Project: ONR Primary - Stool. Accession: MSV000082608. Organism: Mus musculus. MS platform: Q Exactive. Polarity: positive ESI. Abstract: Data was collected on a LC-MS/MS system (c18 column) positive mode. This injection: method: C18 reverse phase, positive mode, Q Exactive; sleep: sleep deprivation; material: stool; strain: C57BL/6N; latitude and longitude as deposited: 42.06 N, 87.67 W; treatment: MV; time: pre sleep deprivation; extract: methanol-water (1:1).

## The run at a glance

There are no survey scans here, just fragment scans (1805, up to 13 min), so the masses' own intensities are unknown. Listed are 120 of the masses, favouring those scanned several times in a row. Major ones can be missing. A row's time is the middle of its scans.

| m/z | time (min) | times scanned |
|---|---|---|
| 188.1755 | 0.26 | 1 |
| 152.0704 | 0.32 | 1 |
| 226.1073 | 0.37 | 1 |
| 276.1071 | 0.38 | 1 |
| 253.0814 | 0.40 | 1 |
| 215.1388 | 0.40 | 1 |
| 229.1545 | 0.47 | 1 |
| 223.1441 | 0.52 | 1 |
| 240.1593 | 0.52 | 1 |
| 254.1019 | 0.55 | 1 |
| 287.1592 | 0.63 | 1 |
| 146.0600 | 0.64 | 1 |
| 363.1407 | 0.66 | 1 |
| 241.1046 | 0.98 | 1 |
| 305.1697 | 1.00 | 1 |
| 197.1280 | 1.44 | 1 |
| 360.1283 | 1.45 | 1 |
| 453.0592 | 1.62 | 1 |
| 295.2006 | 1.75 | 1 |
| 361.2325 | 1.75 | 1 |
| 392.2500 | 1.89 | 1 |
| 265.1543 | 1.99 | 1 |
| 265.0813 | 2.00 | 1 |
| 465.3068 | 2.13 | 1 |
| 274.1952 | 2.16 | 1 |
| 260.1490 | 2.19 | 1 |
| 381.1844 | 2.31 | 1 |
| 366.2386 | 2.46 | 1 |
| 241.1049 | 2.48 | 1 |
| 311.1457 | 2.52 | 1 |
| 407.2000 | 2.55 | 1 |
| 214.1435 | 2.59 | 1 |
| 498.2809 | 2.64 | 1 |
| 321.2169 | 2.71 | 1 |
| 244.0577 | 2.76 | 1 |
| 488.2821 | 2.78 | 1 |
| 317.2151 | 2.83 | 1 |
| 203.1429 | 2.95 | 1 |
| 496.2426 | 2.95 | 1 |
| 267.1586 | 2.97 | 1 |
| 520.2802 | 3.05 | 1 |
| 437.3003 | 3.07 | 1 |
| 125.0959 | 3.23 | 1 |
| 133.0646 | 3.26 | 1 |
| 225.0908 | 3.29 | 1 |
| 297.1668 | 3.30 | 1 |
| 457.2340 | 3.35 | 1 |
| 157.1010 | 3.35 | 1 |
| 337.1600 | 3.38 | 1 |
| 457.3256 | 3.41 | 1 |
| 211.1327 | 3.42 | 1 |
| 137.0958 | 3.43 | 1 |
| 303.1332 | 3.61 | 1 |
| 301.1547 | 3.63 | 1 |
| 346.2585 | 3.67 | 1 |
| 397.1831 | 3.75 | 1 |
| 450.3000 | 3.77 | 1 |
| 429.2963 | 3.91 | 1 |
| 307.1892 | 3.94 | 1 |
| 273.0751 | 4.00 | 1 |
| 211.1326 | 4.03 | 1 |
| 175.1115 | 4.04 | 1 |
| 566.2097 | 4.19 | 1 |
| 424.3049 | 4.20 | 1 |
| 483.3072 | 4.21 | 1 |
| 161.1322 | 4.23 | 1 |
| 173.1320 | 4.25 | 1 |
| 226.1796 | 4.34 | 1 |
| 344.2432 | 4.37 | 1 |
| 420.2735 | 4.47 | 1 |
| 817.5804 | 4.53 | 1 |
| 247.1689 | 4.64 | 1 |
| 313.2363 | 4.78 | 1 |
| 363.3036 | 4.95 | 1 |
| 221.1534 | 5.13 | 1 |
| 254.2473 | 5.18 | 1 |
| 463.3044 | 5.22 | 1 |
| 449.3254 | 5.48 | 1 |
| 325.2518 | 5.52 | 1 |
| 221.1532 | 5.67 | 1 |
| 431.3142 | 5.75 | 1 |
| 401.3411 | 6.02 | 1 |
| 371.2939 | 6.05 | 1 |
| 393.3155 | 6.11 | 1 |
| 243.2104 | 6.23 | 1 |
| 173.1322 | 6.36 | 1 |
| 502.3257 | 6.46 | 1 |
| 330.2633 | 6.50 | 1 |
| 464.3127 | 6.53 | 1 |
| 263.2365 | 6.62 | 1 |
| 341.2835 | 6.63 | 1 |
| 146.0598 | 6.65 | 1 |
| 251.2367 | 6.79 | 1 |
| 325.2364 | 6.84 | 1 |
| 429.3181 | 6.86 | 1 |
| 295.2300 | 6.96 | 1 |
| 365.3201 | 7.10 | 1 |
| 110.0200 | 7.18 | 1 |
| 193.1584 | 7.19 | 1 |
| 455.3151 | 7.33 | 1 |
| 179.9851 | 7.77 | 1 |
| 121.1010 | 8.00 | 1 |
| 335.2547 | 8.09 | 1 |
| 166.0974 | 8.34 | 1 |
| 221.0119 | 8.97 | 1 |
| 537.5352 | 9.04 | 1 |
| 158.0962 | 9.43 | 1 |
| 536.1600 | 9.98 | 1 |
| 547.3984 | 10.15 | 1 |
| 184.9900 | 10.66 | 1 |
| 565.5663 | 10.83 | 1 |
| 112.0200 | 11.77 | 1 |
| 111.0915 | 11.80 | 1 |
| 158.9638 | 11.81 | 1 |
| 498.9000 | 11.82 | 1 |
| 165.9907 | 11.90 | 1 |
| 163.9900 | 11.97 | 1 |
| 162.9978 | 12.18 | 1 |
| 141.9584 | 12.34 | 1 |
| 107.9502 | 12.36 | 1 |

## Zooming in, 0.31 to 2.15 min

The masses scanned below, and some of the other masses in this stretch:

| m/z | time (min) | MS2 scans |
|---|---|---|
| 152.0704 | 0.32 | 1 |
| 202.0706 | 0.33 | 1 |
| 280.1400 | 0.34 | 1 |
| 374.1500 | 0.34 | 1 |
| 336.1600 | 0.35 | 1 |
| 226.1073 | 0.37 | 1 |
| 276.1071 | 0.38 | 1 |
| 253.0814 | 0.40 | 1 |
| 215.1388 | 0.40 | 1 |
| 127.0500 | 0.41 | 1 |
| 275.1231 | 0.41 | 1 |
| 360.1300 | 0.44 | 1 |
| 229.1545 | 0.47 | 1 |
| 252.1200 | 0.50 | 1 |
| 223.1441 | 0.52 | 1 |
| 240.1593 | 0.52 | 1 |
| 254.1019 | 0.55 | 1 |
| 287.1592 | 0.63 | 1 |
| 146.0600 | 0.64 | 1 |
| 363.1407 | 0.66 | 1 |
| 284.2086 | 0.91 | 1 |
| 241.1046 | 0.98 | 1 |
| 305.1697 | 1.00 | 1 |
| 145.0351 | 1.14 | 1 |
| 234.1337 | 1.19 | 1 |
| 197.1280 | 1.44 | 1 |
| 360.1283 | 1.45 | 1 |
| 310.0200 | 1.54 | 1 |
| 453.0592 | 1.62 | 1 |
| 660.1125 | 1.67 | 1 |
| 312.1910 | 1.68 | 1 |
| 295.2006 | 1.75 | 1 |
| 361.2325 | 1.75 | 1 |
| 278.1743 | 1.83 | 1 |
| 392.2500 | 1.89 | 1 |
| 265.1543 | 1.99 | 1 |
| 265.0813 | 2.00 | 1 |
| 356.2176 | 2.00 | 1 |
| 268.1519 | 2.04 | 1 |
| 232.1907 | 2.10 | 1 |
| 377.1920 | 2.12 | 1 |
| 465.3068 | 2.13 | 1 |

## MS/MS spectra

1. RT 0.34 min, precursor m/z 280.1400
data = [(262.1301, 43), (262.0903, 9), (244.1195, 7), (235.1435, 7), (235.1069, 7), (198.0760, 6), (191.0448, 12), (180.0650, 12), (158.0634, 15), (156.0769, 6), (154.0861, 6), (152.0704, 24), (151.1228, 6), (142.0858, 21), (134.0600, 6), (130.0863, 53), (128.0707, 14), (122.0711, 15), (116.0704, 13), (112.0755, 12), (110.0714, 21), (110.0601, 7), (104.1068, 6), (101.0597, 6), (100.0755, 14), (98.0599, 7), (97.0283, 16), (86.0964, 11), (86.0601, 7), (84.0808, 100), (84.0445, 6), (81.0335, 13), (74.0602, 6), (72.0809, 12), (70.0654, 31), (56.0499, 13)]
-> Neutral losses: H2O to 262.1301. Best ion formula, uncertain: C11H22NO7+. A better scan would help confirm this.
Possible structures for C11H21NO7 [M+H]+ (probability): N-(1-Deoxy-1-fructosyl)valine, CC(C)C(NCC1(O)OC(CO)C(O)C1O)C(=O)O: 0.07; CC(C)C(NCC(=O)C(O)C(O)C(O)CO)C(=O)O: 0.05; N-(1-deoxy-fructopyranos-1-yl)-valine betaine, CC(C)C(NCC1(O)OCC(O)C(O)C1O)C(=O)O: 0.04; not listed: 0.84

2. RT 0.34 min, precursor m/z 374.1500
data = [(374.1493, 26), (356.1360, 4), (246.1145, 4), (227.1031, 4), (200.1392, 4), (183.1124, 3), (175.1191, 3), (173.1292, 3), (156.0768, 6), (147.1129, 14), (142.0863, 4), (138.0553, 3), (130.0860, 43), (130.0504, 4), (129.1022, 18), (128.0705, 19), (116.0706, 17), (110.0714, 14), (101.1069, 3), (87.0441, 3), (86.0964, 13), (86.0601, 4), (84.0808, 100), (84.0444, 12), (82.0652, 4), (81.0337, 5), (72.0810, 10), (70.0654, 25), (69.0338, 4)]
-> By mass alone: 130.0860 C6H12NO2+, 129.1022 C6H13N2O+, 128.0705 C6H10NO2+, 84.0808 C5H10N+, 70.0654 C4H8N+. Ranked ion formulas (unconfirmed): C22H20N3O3+, score 0.27.

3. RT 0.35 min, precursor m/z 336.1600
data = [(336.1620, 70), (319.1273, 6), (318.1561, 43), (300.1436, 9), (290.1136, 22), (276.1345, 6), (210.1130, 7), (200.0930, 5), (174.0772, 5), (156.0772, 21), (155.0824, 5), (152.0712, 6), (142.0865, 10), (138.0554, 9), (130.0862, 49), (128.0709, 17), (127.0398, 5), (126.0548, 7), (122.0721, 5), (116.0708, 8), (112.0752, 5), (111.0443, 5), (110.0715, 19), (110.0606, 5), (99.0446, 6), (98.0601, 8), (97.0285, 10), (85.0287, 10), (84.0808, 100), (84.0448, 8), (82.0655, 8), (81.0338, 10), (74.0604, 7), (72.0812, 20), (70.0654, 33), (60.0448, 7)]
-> By mass alone: 130.0862 C6H12NO2+, 128.0709 C6H10NO2+, 84.0808 C5H10N+, 72.0812 C4H10N+, 70.0654 C4H8N+.

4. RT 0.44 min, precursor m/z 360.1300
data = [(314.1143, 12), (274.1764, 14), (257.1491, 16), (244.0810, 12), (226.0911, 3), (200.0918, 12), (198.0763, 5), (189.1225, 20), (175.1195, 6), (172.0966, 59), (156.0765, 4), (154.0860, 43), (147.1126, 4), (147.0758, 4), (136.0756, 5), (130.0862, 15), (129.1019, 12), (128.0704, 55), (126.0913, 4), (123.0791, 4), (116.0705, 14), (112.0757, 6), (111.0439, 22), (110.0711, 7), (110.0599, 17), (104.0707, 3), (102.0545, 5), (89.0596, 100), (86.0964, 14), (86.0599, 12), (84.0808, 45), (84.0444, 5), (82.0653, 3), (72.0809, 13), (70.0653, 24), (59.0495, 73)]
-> By mass alone: 172.0966 C8H14NO3+, 128.0704 C6H10NO2+, 89.0596 C4H9O2+, 84.0808 C5H10N+, 59.0495 C3H7O+. Ranked ion formulas (unconfirmed): C16H18N5O5+, score 0.17.

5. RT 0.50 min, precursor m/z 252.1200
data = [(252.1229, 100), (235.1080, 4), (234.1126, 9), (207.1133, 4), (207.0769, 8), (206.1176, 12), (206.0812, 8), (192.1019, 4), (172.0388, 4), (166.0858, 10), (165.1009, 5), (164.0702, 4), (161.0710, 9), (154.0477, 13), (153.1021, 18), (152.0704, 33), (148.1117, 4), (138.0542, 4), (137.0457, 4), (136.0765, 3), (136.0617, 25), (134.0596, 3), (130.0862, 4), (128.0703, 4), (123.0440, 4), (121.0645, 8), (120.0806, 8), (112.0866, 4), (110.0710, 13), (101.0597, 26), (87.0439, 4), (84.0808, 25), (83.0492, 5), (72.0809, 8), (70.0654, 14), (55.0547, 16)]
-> By mass alone: 136.0617 C5H6N5+, 101.0597 C5H9O2+, 84.0808 C5H10N+, 70.0654 C4H8N+, 55.0547 C4H7+.

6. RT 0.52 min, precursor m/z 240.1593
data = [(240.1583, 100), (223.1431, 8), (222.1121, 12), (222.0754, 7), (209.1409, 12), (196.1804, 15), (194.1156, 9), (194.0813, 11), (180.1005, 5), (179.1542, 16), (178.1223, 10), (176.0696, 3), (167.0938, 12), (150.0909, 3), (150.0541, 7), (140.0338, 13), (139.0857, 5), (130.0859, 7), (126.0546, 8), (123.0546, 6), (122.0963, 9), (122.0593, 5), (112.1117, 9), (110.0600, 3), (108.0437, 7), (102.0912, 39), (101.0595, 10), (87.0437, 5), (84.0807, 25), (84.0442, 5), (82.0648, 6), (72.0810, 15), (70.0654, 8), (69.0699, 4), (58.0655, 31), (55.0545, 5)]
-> Best ion formula, uncertain: C13H22NO3+.

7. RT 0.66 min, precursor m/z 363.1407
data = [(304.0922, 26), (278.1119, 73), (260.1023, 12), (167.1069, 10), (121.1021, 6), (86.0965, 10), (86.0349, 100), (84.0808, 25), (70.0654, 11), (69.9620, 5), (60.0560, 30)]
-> By mass alone: 167.1069 C10H15O2+, 86.0965 C5H12N+, 84.0808 C5H10N+, 70.0654 C4H8N+.

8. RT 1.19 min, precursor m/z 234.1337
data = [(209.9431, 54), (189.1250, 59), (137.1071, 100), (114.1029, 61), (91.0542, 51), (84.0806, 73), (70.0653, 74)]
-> C10H20NO5+; most likely C10H19NO5 as [M+H]+. No structure assigned. A better scan would help confirm this.
Possible structures for C10H19NO5 [M+H]+ (probability): CC(O)C(C)(C)C(O)C(=O)NCCC(=O)O: 0.39; not listed: 0.61

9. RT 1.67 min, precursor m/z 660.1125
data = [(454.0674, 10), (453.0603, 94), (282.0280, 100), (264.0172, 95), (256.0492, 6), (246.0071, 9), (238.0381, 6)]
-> Ranked ion formulas (unconfirmed): C20H32NNaO20P+, score 0.14.

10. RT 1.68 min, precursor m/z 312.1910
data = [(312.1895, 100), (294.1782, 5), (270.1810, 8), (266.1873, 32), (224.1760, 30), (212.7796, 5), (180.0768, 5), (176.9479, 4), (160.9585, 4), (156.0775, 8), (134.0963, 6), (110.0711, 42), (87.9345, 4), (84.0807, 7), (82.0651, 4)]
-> Neutral losses: C2H2O to 270.1810. By mass alone: 134.0963 C9H12N+, 110.0711 C5H8N3+, 84.0807 C5H10N+, 82.0651 C5H8N+.

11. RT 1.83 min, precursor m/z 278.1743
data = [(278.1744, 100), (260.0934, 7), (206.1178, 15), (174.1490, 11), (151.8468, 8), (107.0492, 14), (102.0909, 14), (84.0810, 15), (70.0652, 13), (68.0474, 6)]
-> Best ion formula, uncertain: C16H24NO3+.
Possible structures for C16H25NO4 [M+H-H2O]+ (probability): 2-[bis(2-ethoxyethyl)amino]-1-(4-hydroxyphenyl)ethanone, CCOCCN(CCOCC)CC(=O)c1ccc(O)cc1: 0.24; not listed: 0.76

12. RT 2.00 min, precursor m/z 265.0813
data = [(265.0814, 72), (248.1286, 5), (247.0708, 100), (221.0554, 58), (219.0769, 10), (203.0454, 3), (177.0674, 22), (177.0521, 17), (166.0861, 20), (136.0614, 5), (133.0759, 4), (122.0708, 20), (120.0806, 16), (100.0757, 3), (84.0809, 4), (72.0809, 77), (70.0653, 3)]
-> Best ion formula, uncertain: C12H13N2O5+.

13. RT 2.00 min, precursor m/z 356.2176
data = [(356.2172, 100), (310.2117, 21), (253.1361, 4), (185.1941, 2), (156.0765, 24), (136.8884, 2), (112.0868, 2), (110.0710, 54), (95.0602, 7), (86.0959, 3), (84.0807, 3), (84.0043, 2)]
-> C17H30N3O5+; most likely C17H29N3O5 as [M+H]+. No structure assigned. Likely class: Carboxylic acids and derivatives.

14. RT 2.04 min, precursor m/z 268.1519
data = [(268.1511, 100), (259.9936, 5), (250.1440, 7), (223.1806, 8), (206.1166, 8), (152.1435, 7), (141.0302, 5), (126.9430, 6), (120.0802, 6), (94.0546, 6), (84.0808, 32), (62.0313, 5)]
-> The ion is C12H23NNaO4+. This ion alone may not settle the call.

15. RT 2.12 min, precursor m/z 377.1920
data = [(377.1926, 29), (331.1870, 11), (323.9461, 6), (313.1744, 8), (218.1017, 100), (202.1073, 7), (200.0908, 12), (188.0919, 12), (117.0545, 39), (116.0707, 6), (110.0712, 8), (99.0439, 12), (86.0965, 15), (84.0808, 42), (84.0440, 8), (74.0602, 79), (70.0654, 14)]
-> Neutral losses: CH2O2 to 331.1870. Best ion formula, uncertain: C16H29N2O8+. A better scan would help confirm this.

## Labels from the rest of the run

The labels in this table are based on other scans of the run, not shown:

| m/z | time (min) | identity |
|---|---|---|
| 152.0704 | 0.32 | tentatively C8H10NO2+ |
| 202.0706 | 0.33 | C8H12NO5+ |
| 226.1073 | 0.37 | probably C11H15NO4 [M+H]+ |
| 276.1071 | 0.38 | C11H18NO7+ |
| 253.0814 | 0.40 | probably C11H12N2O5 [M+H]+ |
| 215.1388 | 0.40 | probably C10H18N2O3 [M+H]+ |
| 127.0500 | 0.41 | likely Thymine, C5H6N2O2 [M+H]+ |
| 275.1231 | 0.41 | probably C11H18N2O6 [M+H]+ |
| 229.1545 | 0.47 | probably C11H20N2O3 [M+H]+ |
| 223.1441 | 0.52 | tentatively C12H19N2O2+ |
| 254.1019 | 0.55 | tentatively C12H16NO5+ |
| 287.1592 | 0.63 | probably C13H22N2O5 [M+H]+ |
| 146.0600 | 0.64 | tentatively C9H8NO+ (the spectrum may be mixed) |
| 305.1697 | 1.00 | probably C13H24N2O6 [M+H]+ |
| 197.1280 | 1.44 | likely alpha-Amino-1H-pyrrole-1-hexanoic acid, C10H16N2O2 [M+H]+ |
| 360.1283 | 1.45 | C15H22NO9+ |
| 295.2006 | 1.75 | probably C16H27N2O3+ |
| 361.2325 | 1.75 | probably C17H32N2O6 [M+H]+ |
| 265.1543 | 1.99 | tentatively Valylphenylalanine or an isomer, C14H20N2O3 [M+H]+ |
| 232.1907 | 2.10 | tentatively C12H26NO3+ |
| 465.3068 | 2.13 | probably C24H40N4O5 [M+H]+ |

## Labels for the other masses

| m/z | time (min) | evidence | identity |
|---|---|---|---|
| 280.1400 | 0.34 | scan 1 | tentatively C11H22NO7+ |
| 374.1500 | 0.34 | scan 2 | unassigned |
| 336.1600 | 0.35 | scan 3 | unassigned |
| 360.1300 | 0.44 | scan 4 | unassigned |
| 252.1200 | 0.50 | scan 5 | unassigned |
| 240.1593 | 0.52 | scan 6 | tentatively C13H22NO3+ |
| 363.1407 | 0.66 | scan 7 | unassigned |
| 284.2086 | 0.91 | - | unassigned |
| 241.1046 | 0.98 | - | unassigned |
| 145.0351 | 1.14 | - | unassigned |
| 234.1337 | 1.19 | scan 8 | probably C10H19NO5 [M+H]+ |
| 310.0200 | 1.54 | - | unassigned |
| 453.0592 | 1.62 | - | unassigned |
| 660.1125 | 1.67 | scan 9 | unassigned |
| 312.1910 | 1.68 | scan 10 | unassigned |
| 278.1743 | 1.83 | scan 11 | tentatively C16H24NO3+ |
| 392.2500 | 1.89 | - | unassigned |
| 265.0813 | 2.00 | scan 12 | tentatively C12H13N2O5+ |
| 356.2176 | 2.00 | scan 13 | probably C17H29N3O5 [M+H]+ |
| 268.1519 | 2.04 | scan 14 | probably C12H23NNaO4+ |
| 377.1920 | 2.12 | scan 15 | tentatively C16H29N2O8+ |